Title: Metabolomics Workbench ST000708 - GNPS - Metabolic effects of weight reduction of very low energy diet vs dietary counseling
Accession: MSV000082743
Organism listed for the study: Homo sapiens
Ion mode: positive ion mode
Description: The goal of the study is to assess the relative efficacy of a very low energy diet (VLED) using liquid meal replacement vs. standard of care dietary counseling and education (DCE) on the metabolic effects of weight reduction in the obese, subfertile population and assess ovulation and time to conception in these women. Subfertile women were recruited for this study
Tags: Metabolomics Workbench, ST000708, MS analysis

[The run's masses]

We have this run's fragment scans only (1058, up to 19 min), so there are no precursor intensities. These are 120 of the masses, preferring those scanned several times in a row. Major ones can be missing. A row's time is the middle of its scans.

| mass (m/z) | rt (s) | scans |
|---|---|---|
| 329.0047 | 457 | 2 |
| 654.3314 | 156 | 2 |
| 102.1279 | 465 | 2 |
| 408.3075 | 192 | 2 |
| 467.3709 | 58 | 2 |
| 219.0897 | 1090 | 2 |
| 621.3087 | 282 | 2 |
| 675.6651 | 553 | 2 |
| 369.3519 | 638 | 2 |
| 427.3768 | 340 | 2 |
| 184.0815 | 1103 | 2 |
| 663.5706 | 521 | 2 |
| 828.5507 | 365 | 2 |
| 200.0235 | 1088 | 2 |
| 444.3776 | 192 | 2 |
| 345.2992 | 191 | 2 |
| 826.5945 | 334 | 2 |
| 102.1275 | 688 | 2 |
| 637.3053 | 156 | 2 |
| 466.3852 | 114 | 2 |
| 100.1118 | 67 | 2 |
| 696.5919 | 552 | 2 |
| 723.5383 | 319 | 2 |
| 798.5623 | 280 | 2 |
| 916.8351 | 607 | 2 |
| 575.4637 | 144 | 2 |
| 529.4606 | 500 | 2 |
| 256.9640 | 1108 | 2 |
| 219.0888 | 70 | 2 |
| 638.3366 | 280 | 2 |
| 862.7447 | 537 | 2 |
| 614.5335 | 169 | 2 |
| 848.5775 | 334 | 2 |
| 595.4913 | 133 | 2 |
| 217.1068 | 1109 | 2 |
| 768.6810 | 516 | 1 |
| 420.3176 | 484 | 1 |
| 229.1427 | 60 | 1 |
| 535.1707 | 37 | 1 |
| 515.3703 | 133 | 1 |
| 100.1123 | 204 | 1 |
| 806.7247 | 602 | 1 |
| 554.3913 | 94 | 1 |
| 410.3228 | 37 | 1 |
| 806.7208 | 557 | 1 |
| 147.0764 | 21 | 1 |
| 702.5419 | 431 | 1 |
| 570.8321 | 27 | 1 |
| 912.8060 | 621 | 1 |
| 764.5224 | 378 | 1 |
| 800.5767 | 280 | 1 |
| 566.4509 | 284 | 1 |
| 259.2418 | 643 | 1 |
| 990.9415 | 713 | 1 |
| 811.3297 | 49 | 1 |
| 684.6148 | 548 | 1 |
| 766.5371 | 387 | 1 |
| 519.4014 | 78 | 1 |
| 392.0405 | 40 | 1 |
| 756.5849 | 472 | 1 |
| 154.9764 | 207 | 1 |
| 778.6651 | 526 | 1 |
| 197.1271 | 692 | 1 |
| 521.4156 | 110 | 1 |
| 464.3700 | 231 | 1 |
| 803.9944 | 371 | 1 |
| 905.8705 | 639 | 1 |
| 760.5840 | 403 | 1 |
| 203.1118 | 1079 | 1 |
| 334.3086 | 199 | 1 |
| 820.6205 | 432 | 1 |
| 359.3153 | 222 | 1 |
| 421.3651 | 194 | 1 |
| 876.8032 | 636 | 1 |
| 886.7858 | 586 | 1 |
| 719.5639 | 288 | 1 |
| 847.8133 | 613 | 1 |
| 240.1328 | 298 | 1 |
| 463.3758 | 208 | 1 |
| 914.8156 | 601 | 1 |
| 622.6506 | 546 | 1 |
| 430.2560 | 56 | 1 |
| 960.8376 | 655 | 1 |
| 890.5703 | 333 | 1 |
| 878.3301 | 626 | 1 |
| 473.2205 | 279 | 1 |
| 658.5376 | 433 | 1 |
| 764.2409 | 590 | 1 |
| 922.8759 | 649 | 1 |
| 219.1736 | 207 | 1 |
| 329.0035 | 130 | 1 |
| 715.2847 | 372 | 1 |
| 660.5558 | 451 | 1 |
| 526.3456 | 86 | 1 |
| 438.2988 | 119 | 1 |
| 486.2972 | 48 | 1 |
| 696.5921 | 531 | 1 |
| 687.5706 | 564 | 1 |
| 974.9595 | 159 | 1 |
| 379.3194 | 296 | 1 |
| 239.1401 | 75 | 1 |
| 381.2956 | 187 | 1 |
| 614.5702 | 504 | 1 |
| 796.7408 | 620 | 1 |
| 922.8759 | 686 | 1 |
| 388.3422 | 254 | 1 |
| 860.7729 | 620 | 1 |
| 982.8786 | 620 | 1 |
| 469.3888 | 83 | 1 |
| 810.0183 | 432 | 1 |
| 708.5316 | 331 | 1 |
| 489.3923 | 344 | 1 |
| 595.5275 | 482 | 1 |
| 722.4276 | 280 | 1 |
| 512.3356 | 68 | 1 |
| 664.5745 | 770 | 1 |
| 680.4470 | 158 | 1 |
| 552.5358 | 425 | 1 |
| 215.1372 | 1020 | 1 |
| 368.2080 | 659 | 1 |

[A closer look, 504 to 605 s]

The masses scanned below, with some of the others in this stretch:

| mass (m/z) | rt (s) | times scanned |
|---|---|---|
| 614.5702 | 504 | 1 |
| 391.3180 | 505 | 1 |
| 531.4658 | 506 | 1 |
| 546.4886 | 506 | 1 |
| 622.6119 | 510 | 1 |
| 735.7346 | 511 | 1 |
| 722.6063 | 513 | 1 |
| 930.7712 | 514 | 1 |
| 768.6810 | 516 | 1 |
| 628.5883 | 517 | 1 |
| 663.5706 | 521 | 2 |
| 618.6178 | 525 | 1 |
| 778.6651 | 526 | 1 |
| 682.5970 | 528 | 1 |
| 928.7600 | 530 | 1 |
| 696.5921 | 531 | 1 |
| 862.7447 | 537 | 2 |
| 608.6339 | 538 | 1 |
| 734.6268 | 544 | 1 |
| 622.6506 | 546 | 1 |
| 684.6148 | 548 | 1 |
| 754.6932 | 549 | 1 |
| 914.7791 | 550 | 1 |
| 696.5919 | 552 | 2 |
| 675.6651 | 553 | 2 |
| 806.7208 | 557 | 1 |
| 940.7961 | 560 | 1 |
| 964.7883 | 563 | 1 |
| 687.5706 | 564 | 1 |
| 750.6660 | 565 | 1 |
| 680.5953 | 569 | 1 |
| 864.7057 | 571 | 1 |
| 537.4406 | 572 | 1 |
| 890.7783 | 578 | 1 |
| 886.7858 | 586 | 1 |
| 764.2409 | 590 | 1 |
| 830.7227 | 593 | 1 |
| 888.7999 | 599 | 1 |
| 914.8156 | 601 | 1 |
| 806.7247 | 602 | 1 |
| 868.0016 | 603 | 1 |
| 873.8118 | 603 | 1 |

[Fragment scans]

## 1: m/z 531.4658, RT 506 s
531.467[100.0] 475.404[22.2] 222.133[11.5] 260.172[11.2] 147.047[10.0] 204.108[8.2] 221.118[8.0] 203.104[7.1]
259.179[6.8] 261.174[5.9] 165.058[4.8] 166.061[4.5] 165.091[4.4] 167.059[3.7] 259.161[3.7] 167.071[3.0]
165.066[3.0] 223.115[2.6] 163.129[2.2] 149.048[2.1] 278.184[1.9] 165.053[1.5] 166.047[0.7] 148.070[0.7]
Best ion formula, uncertain: C35H61O3+. The selected precursor is its M+2 isotope peak.

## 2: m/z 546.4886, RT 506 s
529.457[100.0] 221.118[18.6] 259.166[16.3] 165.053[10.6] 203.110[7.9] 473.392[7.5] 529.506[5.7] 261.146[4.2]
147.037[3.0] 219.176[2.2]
Composition C35H64NO3+; not identified further. Another ion of the same compound would help confirm this.

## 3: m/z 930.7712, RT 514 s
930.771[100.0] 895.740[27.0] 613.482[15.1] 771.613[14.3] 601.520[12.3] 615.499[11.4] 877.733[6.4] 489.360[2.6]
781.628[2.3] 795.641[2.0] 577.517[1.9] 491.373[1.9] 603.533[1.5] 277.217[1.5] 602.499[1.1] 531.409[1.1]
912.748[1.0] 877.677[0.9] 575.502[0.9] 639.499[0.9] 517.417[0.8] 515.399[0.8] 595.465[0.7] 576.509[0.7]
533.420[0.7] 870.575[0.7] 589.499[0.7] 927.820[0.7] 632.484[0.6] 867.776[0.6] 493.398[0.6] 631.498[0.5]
Composition C57H104NO8+; not identified further. Class: Glycerolipids.

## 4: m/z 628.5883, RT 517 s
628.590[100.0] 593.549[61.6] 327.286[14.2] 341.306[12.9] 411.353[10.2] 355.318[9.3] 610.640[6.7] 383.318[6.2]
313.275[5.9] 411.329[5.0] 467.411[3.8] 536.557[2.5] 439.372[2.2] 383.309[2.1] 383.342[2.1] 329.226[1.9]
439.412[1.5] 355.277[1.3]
Fragments are those of a diacylglycerol. Mass fits DG 35:0, C38H74O5, as [M+NH4]+.

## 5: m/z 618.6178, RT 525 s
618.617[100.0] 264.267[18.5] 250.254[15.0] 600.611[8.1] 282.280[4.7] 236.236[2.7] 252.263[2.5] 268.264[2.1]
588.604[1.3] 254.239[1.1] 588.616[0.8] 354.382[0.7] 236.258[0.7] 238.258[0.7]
Level 3: Cer 41:1;O2 | C41H81NO3 | [M+H-H2O]+. Sum composition; the individual chains are not resolved.

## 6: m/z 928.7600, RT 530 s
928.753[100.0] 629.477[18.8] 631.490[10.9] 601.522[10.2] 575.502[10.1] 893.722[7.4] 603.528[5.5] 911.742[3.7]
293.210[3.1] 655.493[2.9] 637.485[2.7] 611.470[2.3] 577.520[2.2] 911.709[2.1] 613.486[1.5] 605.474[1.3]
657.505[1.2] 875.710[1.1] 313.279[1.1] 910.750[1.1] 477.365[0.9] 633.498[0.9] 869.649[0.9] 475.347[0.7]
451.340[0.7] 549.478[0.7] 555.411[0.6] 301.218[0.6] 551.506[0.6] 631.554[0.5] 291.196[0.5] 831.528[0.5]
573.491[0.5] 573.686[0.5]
Composition C55H103NNaO8+; not identified further. Another ion of the same compound would help confirm this.

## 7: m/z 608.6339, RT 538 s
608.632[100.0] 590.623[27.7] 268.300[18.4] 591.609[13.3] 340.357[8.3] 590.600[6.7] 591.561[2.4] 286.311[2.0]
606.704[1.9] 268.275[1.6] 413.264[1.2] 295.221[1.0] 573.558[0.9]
C40H82NO2+; most likely C40H81NO2 as [M+H]+. No structure assigned. Class: Fatty Acyls.

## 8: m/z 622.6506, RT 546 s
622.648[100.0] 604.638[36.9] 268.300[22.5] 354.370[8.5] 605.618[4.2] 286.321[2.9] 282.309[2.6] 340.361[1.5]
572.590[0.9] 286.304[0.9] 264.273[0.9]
C41H84NO2+; most likely C41H83NO2 as [M+H]+. No structure assigned. Class: Fatty Acyls.
Candidates for C41H83NO2 [M+H]+, with the chance of each:
CCCCCCCCCCCCCCCCCCCCCCC(=O)NC(C)C(O)CCCCCCCCCCCCCCC (in silico) 19%
none of these 81%

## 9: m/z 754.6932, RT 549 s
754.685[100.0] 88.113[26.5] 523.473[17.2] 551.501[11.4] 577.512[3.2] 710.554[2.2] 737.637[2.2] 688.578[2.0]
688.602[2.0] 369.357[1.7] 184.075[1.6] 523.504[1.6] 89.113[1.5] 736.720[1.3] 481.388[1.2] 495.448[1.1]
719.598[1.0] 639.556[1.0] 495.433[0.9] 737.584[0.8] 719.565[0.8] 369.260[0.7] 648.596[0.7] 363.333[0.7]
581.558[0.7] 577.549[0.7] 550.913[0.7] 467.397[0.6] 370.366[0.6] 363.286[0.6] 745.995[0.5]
Composition C46H92NO6+; not identified further. Class: Glycerolipids.

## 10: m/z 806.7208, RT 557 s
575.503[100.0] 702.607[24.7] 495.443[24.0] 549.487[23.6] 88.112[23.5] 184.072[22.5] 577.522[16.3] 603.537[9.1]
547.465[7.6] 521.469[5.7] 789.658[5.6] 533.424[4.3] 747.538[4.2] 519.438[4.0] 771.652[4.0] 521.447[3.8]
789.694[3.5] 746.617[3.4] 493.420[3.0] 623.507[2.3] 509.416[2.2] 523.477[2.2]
Composition C50H96NO6+; not identified further. Class: Glycerolipids.

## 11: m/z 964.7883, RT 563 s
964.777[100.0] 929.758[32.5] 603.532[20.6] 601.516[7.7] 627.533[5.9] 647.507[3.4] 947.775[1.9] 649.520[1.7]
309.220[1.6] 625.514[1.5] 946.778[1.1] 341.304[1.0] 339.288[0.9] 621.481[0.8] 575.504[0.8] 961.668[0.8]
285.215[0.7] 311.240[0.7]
Best ion formula, uncertain: C61H106NO7+.

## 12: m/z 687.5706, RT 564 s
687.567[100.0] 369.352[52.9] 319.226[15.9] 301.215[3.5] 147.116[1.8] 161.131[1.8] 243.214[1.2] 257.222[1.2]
Best ion formula, uncertain: C47H75O3+. Another ion of the same compound would help confirm this.

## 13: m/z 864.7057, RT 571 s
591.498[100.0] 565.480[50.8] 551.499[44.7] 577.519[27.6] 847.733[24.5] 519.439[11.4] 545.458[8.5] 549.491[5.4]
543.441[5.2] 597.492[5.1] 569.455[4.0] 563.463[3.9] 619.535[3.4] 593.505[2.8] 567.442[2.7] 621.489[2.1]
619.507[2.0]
Best ion formula, uncertain: C55H94NO6+.

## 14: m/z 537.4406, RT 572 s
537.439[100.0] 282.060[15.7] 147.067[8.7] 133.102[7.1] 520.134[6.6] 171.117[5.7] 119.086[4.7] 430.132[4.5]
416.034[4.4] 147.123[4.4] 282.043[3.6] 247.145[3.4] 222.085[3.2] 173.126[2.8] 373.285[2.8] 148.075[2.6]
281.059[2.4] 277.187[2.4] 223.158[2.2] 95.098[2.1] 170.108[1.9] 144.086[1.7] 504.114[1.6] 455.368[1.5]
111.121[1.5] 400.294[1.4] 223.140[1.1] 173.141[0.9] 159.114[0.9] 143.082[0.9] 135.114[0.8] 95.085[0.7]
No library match. No formula scored well. Low-mass fragments fit 171.117 C13H15+, 147.123 C5H15N4O+, 133.102 C10H13+, 119.086 C9H11+.

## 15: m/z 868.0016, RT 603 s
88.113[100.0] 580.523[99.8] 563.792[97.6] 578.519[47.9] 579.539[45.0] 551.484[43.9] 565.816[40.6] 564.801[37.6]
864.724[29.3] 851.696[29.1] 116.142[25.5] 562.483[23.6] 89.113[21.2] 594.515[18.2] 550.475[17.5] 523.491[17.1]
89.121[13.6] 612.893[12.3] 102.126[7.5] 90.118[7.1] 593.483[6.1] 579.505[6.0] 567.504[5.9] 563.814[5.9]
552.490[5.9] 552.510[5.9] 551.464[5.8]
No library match. No formula scored well. Low-mass fragments fit 116.142 C7H18N+, 102.126 C6H16N+, 88.113 C5H14N+.

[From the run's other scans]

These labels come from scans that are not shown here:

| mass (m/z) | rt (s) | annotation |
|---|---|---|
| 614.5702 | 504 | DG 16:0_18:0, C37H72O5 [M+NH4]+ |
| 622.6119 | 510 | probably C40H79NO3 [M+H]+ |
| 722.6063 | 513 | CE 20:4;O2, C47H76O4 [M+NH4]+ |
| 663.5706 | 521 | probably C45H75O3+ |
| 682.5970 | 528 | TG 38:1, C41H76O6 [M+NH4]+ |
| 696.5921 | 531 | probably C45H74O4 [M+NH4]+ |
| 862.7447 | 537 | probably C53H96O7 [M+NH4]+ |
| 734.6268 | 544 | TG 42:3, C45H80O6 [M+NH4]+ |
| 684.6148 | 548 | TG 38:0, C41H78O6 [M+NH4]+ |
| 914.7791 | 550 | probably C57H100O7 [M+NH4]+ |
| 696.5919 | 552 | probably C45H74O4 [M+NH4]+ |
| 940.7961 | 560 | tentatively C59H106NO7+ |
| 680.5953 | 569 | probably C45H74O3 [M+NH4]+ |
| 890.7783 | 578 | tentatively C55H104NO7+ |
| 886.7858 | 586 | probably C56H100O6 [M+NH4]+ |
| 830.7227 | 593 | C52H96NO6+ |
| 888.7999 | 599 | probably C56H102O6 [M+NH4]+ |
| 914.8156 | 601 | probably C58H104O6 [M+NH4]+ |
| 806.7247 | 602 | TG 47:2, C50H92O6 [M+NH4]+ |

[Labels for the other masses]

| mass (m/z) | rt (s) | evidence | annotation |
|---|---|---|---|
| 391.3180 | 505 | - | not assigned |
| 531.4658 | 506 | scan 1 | perhaps an isotope peak of C35H61O3+ |
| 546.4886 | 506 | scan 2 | probably C35H64NO3+ |
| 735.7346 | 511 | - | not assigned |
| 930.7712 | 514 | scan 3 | C57H104NO8+ |
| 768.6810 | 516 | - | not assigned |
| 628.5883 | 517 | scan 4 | DG 35:0, C38H74O5 [M+NH4]+ |
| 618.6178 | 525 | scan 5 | Cer 41:1;O2, C41H81NO3 [M+H-H2O]+ |
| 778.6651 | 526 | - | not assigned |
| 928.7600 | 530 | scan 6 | probably C55H103NNaO8+ |
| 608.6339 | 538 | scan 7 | probably C40H81NO2 [M+H]+ |
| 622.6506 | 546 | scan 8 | probably C41H83NO2 [M+H]+ |
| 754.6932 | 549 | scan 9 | C46H92NO6+ |
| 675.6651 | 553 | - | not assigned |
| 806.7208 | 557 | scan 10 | C50H96NO6+ |
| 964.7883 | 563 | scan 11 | tentatively C61H106NO7+ |
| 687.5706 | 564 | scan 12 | tentatively C47H75O3+ |
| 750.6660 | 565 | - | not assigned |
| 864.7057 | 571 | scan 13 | tentatively C55H94NO6+ |
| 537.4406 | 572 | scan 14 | not assigned |
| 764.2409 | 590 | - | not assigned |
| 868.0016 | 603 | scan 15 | not assigned |
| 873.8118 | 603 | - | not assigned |